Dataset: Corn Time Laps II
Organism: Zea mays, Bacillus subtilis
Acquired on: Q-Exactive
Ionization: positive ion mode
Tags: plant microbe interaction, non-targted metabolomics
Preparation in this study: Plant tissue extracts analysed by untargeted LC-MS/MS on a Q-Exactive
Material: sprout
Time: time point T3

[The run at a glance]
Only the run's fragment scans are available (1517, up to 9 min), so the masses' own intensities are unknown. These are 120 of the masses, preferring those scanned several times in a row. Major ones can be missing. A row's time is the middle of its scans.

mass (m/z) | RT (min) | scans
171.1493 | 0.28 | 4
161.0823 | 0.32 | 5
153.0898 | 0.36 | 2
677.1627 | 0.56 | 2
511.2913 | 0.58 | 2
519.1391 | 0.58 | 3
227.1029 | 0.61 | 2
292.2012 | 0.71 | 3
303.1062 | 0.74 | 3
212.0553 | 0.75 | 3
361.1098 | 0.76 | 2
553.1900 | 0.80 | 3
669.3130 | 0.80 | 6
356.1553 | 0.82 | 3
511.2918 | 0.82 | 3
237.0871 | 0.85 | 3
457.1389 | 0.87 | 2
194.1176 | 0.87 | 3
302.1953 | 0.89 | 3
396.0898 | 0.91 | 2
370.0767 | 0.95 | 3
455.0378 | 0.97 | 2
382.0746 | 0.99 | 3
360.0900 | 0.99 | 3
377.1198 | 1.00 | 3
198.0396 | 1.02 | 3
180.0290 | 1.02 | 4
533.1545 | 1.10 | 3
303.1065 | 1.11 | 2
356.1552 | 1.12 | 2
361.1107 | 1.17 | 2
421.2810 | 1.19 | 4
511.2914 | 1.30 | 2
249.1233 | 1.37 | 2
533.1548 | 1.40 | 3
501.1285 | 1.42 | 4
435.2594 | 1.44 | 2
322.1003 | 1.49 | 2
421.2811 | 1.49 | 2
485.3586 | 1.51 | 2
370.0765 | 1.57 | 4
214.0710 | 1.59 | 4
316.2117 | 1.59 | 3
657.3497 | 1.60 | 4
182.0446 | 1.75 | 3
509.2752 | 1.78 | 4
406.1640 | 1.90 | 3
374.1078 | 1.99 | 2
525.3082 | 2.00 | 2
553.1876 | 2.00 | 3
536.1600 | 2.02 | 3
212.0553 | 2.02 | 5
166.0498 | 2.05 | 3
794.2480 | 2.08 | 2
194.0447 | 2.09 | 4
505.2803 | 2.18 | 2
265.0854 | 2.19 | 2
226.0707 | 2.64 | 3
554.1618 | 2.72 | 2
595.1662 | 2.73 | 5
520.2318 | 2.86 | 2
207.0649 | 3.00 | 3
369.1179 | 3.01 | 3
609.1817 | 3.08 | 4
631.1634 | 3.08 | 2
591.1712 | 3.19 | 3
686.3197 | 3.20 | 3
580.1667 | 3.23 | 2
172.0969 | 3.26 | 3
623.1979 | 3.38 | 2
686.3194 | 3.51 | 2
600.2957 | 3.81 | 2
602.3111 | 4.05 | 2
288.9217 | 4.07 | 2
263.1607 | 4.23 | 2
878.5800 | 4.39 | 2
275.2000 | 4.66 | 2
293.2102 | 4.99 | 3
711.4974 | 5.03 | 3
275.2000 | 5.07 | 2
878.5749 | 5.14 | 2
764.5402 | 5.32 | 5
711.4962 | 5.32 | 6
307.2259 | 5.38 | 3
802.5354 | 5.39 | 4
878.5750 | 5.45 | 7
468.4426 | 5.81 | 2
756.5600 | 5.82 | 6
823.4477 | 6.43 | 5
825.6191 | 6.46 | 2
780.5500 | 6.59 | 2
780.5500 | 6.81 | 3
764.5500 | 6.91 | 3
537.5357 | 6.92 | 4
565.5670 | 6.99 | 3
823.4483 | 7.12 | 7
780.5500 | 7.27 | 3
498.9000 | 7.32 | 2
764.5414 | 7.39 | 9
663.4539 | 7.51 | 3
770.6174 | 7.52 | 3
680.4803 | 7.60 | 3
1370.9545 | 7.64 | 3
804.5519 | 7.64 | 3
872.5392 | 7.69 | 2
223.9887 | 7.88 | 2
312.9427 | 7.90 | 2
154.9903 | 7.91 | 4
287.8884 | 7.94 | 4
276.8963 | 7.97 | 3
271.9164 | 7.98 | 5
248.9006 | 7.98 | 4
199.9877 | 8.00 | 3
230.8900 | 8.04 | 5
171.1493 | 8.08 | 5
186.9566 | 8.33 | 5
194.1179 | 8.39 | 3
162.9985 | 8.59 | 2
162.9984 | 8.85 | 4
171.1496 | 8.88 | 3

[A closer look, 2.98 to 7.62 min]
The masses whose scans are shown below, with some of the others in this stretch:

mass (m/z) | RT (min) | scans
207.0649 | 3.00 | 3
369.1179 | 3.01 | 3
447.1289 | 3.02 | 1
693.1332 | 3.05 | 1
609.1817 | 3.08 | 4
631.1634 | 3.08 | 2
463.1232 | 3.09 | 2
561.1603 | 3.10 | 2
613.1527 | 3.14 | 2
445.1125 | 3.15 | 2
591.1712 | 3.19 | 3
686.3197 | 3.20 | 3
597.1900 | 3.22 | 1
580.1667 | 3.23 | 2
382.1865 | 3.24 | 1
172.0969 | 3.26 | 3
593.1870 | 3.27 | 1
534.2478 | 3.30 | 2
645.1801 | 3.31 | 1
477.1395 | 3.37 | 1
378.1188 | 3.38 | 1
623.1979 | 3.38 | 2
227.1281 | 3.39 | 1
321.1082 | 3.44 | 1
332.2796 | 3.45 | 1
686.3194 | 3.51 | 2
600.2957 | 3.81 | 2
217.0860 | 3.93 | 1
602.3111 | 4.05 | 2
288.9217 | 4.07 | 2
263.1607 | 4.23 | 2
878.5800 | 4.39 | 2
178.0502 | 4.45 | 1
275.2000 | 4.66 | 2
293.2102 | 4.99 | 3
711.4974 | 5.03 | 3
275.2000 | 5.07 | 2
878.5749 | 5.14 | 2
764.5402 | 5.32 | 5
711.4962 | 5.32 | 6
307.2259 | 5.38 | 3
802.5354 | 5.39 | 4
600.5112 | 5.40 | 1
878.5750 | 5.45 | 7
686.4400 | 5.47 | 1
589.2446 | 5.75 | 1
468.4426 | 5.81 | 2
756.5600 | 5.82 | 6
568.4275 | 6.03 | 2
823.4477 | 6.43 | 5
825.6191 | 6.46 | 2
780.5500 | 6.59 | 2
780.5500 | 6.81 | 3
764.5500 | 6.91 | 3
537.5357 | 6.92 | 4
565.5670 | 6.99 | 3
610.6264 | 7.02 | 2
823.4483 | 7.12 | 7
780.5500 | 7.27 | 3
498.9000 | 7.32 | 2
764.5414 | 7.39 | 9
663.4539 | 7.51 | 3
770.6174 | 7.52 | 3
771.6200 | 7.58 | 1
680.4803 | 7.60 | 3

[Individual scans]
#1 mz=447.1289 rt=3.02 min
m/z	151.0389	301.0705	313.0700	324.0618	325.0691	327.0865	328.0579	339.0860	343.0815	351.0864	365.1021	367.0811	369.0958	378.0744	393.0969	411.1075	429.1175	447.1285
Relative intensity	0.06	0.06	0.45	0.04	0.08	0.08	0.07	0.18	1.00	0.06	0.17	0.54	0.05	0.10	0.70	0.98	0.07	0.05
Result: Composition C22H23O10+; not identified further. Class: Flavonoids.
Fragment ions: 151.0389 C8H7O3+; 301.0705 C16H13O6+; 313.0700 C17H13O6+; 327.0865 C18H15O6+; 339.0860 C19H15O6+; 343.0815 C18H15O7+; 351.0864 C20H15O6+; 365.1021 C21H17O6+; 367.0811 C20H15O7+; 369.0958 C20H17O7+ loss of C2H6O3; 393.0969 C22H17O7+ loss of 3 H2O; 411.1075 C22H19O8+ loss of 2 H2O; 429.1175 C22H21O9+ loss of H2O; 447.1285 precursor

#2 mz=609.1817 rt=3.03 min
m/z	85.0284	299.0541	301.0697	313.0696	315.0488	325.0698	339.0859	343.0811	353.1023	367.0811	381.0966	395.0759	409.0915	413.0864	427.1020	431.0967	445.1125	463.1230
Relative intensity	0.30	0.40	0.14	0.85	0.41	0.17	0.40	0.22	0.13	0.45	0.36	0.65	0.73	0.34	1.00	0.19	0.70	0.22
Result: Likely formula C28H32O15 ([M+H]+, ion C28H33O15+).
Fragment ions: 85.0284 C4H5O2+; 299.0541 C16H11O6+; 301.0697 C16H13O6+; 313.0696 C17H13O6+; 315.0488 C16H11O7+; 325.0698 C18H13O6+; 339.0859 C19H15O6+; 343.0811 C18H15O7+; 353.1023 C20H17O6+; 367.0811 C20H15O7+; 381.0966 C21H17O7+; 413.0864 C21H17O9+; 427.1020 C22H19O9+; 431.0967 C21H19O10+; 445.1125 C22H21O10+; 463.1230 C22H23O11+

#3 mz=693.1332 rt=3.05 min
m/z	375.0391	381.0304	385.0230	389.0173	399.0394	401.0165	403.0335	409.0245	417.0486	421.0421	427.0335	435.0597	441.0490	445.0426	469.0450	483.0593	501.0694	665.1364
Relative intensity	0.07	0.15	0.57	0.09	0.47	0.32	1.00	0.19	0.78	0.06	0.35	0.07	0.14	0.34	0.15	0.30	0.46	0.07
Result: No annotation.

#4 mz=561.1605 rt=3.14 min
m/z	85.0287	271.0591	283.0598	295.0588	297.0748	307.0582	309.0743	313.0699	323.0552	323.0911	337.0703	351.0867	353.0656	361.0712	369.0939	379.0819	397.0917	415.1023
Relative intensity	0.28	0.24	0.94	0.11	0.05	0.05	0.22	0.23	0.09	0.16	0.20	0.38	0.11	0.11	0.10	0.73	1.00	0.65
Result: [M+H]+ of C27H28O13: cassiaoccidentalin A, CC1OC(c2c(O)cc3oc(-c4ccc(O)cc4)cc(=O)c3c2O)C(OC2OC(C)C(O)C(O)C2O)C(=O)C1O, or an isomer much like it. Class: Flavonoids.
Fragment ions: 85.0287 C4H5O2+; 271.0591 C15H11O5+; 283.0598 C16H11O5+; 297.0748 C17H13O5+; 313.0699 C17H13O6+; 323.0552 C18H11O6+; 323.0911 C19H15O5+; 337.0703 C19H13O6+; 351.0867 C20H15O6+; 353.0656 C19H13O7+; 379.0819 C21H15O7+; 397.0917 C21H17O8+; 415.1023 C21H19O9+
Candidates for C27H28O13 [M+H]+, with the chance of each: cassiaoccidentalin A, CC1OC(c2c(O)cc3oc(-c4ccc(O)cc4)cc(=O)c3c2O)C(OC2OC(C)C(O)C(O)C2O)C(=O)C1O 0.16; CC1OC(c2c(O)cc(O)c3c(=O)cc(-c4ccc(O)cc4)oc23)C(OC2OC(C)C(O)C(O)C2O)C(=O)C1O 0.04; not listed 0.80

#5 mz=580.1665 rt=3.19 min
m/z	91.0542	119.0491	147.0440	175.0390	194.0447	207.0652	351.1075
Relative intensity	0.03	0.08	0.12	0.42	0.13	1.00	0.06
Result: Likely formula C26H29NO14 ([M+H]+, ion C26H30NO14+). Class: Cinnamic acids and derivatives.
Fragment ions: 119.0491 C8H7O+; 147.0440 C9H7O2+; 175.0390 C10H7O3+; 194.0447 C9H8NO4+; 207.0652 C11H11O4+; 351.1075 C17H19O8+

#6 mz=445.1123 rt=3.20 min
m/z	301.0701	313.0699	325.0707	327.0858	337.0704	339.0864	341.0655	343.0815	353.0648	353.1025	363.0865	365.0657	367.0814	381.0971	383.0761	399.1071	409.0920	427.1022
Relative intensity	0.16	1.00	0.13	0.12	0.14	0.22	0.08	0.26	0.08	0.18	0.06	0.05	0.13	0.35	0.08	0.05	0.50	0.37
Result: Composition C22H21O10+; not identified further. Class: Flavonoids.
Fragment ions: 301.0701 C16H13O6+; 313.0699 C17H13O6+; 325.0707 C18H13O6+; 327.0858 C18H15O6+; 337.0704 C19H13O6+; 339.0864 C19H15O6+; 341.0655 C18H13O7+; 343.0815 C18H15O7+; 353.0648 C19H13O7+ loss of C3H8O3; 353.1025 C20H17O6+ loss of C2H4O4; 363.0865 C21H15O6+; 365.0657 C20H13O7+; 367.0814 C20H15O7+ loss of C2H6O3; 381.0971 C21H17O7+ loss of CH2O2 + H2O; 383.0761 C20H15O8+ loss of C2H6O2; 399.1071 C21H19O8+ loss of CH2O2; 409.0920 C22H17O8+ loss of 2 H2O; 427.1022 C22H19O9+ loss of H2O

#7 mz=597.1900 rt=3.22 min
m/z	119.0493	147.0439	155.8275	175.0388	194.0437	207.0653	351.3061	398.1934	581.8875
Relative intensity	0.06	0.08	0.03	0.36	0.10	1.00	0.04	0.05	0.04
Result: Likely formula C26H29NO14 ([M+NH4]+, ion C26H33N2O14+).
Fragment ions: 119.0493 C8H7O+; 147.0439 C9H7O2+; 175.0388 C10H7O3+; 207.0653 C11H11O4+

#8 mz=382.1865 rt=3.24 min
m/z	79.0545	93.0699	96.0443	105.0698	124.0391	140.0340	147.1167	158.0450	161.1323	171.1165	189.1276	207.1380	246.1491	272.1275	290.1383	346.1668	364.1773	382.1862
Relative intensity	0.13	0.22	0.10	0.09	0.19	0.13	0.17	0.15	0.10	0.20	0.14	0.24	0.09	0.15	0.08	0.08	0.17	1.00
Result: Best ion formula, uncertain: C19H28NO7+.
Fragment ions: 79.0545 C6H7+; 93.0699 C7H9+; 96.0443 C5H6NO+; 105.0698 C8H9+; 124.0391 C6H6NO2+; 140.0340 C6H6NO3+; 147.1167 C11H15+; 158.0450 C6H8NO4+; 161.1323 C12H17+; 171.1165 C13H15+; 189.1276 C13H17O+; 207.1380 C13H19O2+; 246.1491 C15H20NO2+; 272.1275 C16H18NO3+; 290.1383 C16H20NO4+ loss of C3H8O3; 382.1862 precursor

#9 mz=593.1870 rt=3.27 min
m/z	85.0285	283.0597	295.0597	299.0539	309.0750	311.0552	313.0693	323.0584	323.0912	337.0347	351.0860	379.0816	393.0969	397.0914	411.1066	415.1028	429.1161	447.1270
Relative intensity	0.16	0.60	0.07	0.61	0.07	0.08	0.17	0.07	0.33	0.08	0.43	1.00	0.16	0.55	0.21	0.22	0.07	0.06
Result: Likely formula C28H32O14 ([M+H]+, ion C28H33O14+).
Fragment ions: 85.0285 C4H5O2+; 283.0597 C16H11O5+; 295.0597 C17H11O5+; 299.0539 C16H11O6+; 309.0750 C18H13O5+; 311.0552 C17H11O6+; 313.0693 C17H13O6+; 323.0912 C19H15O5+; 351.0860 C20H15O6+; 397.0914 C21H17O8+; 411.1066 C22H19O8+; 415.1028 C21H19O9+; 447.1270 C22H23O10+

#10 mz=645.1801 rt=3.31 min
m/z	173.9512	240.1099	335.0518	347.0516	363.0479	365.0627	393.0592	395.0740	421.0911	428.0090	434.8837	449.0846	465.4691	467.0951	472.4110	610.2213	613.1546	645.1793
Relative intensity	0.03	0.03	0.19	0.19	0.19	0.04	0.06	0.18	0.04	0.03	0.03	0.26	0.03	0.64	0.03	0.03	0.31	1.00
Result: Likely formula C29H34O15 ([M+Na]+, ion C29H34NaO15+). Class: Flavonoids.
Fragment ions: 335.0518 C17H12NaO6+; 347.0516 C18H12NaO6+; 363.0479 C18H12NaO7+; 365.0627 C18H14NaO7+; 393.0592 C19H14NaO8+; 395.0740 C19H16NaO8+; 421.0911 C21H18NaO8+; 449.0846 C22H18NaO9+; 467.0951 C22H20NaO10+; 613.1546 C28H30NaO14+ loss of CH4O; 645.1793 precursor

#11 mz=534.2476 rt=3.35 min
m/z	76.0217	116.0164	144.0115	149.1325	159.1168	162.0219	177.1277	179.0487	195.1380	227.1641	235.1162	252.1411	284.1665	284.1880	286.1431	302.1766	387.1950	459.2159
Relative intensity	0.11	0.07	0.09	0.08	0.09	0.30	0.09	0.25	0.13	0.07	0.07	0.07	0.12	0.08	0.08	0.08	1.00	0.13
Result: Likely formula C23H39N3O9S ([M+H]+, ion C23H40N3O9S+). Class: Carboxylic acids and derivatives.
Fragment ions: 76.0217 C2H6NS+; 116.0164 C4H6NOS+; 144.0115 C5H6NO2S+; 149.1325 C11H17+; 159.1168 C12H15+; 162.0219 C5H8NO3S+; 177.1277 C12H17O+; 195.1380 C12H19O2+; 227.1641 C13H23O3+; 252.1411 C14H22NOS+; 387.1950 C18H31N2O5S+; 459.2159 C21H35N2O7S+ loss of C2H5NO2

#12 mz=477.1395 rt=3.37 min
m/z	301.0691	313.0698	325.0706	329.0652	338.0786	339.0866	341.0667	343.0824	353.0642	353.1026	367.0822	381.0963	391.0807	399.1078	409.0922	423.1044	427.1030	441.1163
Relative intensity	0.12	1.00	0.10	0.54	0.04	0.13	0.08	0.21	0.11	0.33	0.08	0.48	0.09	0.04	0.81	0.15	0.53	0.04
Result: Likely formula C23H24O11 ([M+H]+, ion C23H25O11+).
Fragment ions: 313.0698 C17H13O6+; 325.0706 C18H13O6+; 329.0652 C17H13O7+; 339.0866 C19H15O6+; 341.0667 C18H13O7+; 343.0824 C18H15O7+; 353.1026 C20H17O6+; 367.0822 C20H15O7+; 381.0963 C21H17O7+; 391.0807 C22H15O7+; 409.0922 C22H17O8+; 427.1030 C22H19O9+

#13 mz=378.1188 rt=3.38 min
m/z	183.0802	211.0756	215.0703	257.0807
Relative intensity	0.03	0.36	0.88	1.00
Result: Ion C18H20NO8+; neutral C18H16O8, RDBE 11; structure open.
Fragment ions: 211.0756 C14H11O2+; 215.0703 C13H11O3+; 257.0807 C15H13O4+

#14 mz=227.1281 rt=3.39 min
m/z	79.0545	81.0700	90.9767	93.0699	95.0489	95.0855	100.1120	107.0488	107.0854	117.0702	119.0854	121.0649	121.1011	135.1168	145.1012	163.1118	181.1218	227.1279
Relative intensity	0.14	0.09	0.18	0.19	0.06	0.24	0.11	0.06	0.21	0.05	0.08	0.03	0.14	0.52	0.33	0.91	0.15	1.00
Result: Composition C12H19O4+; not identified further.
Fragment ions: 79.0545 C6H7+; 81.0700 C6H9+; 93.0699 C7H9+; 95.0489 C6H7O+; 95.0855 C7H11+; 107.0488 C7H7O+; 107.0854 C8H11+; 117.0702 C9H9+; 119.0854 C9H11+; 121.1011 C9H13+; 135.1168 C10H15+ loss of C2H4O4; 145.1012 C11H13+; 163.1118 C11H15O+ loss of CH2O2 + H2O; 181.1218 C11H17O2+ loss of CH2O2; 227.1279 precursor

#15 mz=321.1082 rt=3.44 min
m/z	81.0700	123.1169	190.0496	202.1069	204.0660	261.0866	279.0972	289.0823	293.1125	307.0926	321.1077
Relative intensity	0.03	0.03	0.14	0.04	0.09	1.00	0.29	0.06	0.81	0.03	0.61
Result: Likely formula C15H16N2O6 ([M+H]+, ion C15H17N2O6+).
Fragment ions: 190.0496 C10H8NO3+; 204.0660 C11H10NO3+; 261.0866 C13H13N2O4+ loss of C2H4O2; 279.0972 C13H15N2O5+ loss of C2H2O; 289.0823 C14H13N2O5+ loss of CH4O; 293.1125 C14H17N2O5+ loss of CO; 321.1077 precursor

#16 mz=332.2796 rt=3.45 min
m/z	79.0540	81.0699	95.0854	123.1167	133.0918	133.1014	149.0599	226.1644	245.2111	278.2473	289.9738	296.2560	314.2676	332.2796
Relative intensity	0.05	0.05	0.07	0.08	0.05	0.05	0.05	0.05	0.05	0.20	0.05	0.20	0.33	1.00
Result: Likely formula C18H37NO4 ([M+H]+, ion C18H38NO4+).

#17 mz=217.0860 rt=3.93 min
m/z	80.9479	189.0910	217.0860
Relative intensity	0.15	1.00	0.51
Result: Likely formula C13H12O3 ([M+H]+, ion C13H13O3+).
Fragment ions: 189.0910 C12H13O2+ loss of CO; 217.0860 precursor
Candidates for C13H12O3 [M+H]+, with the chance of each: 4-(4-oxo-2,3-dihydrochromen-6-yl)but-3-enal, O=CCC=Cc1ccc2c(c1)C(=O)CCO2 0.14; Cc1c2c(c(C)c3c1CC(=O)O3)CC(=O)C2 0.03; not listed 0.83

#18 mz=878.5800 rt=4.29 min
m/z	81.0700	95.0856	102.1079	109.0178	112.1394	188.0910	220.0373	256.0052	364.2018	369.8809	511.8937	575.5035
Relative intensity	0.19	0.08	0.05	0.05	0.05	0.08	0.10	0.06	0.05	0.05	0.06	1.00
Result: [M+H]+ of C45H84NO13P; a weak lead is CCCCCC=CCC=CCCCCCCCC(=O)OC(COC(=O)CCCCCCCCCCCCCCC)COP(=O)(O)OCCNCC1(O)OCC(O)C(O)C1O or something close to it. Class: Glycerophospholipids.
Fragment ions: 81.0700 C6H9+; 95.0856 C7H11+; 188.0910 C8H14NO4+; 220.0373 C7H11NO5P+; 575.5035 C37H67O4+

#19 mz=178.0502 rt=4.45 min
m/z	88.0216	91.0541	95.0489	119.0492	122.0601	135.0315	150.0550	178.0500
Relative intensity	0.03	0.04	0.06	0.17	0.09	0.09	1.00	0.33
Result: Likely formula C9H7NO3 ([M+H]+, ion C9H8NO3+).
Fragment ions: 91.0541 C7H7+ loss of C2HNO3; 95.0489 C6H7O+ loss of C3HNO2; 119.0492 C8H7O+ loss of CHNO2; 122.0601 C7H8NO+ loss of C2O2; 150.0550 C8H8NO2+ loss of CO; 178.0500 precursor
Candidates for C9H7NO3 [M+H]+, with the chance of each: 5-Methoxyisatin, COc1ccc2c(c1)C(=O)C(=O)N2 0.18; not listed 0.82

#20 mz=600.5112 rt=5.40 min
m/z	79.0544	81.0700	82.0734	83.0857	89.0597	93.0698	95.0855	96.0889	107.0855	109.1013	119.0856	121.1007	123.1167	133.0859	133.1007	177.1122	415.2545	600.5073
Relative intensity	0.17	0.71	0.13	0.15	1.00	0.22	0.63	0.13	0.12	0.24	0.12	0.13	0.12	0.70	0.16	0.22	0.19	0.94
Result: Low-mass fragments fit 133.1007 C10H13+, 133.0859 C6H13O3+, 123.1167 C9H15+, 121.1007 C9H13+, 119.0856 C9H11+, 109.1013 C8H13+, 107.0855 C8H11+, 95.0855 C7H11+, 93.0698 C7H9+, 89.0597 C4H9O2+, 83.0857 C6H11+, 81.0700 C6H9+, 79.0544 C6H7+.

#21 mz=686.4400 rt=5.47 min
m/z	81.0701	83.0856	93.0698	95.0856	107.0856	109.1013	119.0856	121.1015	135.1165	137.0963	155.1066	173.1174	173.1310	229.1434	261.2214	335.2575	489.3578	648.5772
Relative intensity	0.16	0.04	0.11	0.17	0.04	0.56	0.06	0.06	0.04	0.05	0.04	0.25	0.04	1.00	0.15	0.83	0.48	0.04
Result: Low-mass fragments fit 173.1174 C9H17O3+, 137.0963 C9H13O+, 121.1015 C9H13+, 119.0856 C9H11+, 109.1013 C8H13+, 95.0856 C7H11+, 93.0698 C7H9+, 81.0701 C6H9+. Tentative formulas, best first: C35H64N3O8S+, score 0.14; C43H60NO6+, score 0.08.

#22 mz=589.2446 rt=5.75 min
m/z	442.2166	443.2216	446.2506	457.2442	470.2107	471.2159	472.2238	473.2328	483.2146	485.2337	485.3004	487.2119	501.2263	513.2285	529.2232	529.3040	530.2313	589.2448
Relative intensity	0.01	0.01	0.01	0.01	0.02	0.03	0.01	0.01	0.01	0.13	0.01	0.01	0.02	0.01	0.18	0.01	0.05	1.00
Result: Best ion formula, uncertain: C35H33N4O5+.
Fragment ions: 470.2107 C33H28NO2+; 529.2232 C33H29N4O3+ loss of C2H4O2; 589.2448 precursor
Candidates for C35H32N4O5 [M+H]+, with the chance of each: C=CC1=C(C)c2cc3[nH]c(c(C=CC(=O)O)c3C)c3c4nc(cc5[nH]c(cc1n2)c(C)c5CC)C(C)=C4C(=O)C3C(=O)OC 0.27; not listed 0.73

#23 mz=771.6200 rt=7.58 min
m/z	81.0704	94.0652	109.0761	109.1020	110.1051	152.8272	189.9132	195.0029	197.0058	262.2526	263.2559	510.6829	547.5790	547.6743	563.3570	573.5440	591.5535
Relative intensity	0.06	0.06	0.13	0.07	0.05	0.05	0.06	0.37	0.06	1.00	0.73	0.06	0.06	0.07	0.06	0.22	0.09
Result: Best ion formula, uncertain: C44H84NO9+. What was isolated is the M+1 isotope of that ion.

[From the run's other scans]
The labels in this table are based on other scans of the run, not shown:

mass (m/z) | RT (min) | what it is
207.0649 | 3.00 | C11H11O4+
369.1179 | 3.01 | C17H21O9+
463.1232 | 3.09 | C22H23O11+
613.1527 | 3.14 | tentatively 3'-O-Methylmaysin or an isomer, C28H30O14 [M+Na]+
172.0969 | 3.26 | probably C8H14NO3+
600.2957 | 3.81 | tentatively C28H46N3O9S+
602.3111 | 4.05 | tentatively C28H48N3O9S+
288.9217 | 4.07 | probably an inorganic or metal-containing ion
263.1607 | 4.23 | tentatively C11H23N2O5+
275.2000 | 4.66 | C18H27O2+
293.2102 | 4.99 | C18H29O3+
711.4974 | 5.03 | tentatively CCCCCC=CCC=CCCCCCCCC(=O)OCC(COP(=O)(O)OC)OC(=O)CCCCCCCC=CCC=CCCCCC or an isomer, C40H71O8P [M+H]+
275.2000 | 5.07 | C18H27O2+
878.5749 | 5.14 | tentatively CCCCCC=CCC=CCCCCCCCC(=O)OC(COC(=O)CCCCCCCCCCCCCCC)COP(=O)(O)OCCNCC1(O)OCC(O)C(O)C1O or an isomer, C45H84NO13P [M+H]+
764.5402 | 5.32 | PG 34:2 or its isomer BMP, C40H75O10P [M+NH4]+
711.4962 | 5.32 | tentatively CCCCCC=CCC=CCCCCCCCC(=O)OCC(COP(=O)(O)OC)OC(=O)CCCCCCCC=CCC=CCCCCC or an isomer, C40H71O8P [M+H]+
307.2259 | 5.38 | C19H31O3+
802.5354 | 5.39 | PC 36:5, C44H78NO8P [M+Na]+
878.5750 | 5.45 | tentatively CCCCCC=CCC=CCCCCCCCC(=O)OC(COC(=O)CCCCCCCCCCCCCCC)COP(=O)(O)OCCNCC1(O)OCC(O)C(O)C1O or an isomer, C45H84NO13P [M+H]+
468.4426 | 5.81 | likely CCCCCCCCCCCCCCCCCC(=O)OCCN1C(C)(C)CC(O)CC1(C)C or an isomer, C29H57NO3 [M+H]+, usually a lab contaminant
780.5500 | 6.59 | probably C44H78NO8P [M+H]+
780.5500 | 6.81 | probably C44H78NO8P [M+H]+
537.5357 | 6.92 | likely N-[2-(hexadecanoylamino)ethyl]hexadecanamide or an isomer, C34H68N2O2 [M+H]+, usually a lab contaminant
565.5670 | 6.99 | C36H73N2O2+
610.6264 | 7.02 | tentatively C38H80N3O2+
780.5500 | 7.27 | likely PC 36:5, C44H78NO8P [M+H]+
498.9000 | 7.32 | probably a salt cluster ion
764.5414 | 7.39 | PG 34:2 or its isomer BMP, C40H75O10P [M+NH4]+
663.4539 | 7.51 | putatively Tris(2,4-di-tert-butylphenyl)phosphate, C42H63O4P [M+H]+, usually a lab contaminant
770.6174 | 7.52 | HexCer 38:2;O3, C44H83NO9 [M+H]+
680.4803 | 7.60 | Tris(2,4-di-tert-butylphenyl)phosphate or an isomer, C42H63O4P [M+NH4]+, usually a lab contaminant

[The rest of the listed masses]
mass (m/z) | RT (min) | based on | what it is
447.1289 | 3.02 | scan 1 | C22H23O10+
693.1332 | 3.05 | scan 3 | not assigned
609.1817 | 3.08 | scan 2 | probably C28H32O15 [M+H]+
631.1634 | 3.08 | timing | probably [M+Na]+ of the molecule that gives 609.1817 (C28H32O15)
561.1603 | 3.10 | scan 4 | cassiaoccidentalin A or an isomer, C27H28O13 [M+H]+
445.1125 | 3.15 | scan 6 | C22H21O10+
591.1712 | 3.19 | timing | probably [M+H]+ of the molecule that gives 613.1527 (tentatively 3'-O-Methylmaysin or an isomer)
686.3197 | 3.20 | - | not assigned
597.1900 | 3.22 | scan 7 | probably C26H29NO14 [M+NH4]+
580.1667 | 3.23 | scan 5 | probably C26H29NO14 [M+H]+
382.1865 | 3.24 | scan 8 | tentatively C19H28NO7+
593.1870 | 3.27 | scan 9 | probably C28H32O14 [M+H]+
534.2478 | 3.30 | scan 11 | probably C23H39N3O9S [M+H]+
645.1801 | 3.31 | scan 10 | probably C29H34O15 [M+Na]+
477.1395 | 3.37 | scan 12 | probably C23H24O11 [M+H]+
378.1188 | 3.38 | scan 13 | C18H20NO8+
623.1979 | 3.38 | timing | probably [M+H]+ of the molecule that gives 645.1801 (C29H34O15)
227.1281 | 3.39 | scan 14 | C12H19O4+
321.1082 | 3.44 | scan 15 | probably C15H16N2O6 [M+H]+
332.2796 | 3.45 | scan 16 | probably C18H37NO4 [M+H]+
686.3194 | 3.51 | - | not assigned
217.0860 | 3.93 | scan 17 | probably C13H12O3 [M+H]+
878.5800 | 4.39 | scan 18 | tentatively CCCCCC=CCC=CCCCCCCCC(=O)OC(COC(=O)CCCCCCCCCCCCCCC)COP(=O)(O)OCCNCC1(O)OCC(O)C(O)C1O or an isomer, C45H84NO13P [M+H]+
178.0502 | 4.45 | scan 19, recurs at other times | probably C9H7NO3 [M+H]+ (perhaps background, or a peak's tail)
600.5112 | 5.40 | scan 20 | not assigned
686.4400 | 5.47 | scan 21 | not assigned
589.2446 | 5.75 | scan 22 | tentatively C35H33N4O5+
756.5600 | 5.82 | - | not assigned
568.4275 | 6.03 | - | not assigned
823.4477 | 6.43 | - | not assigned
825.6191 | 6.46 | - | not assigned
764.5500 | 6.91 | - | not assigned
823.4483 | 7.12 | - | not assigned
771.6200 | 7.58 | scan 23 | perhaps an isotope peak of C44H84NO9+

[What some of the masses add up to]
- At 3.08 min, 2 masses probably come from one molecule, C28H32O15: 609.1817 [M+H]+ and 631.1634 [M+Na]+.
- At 3.14 min, 2 masses probably come from one molecule, tentatively 3'-O-Methylmaysin or an isomer (C28H30O14): 613.1527 [M+Na]+ and 591.1712 [M+H]+.
- At 3.31 min, 2 masses probably come from one molecule, C29H34O15: 645.1801 [M+Na]+ and 623.1979 [M+H]+.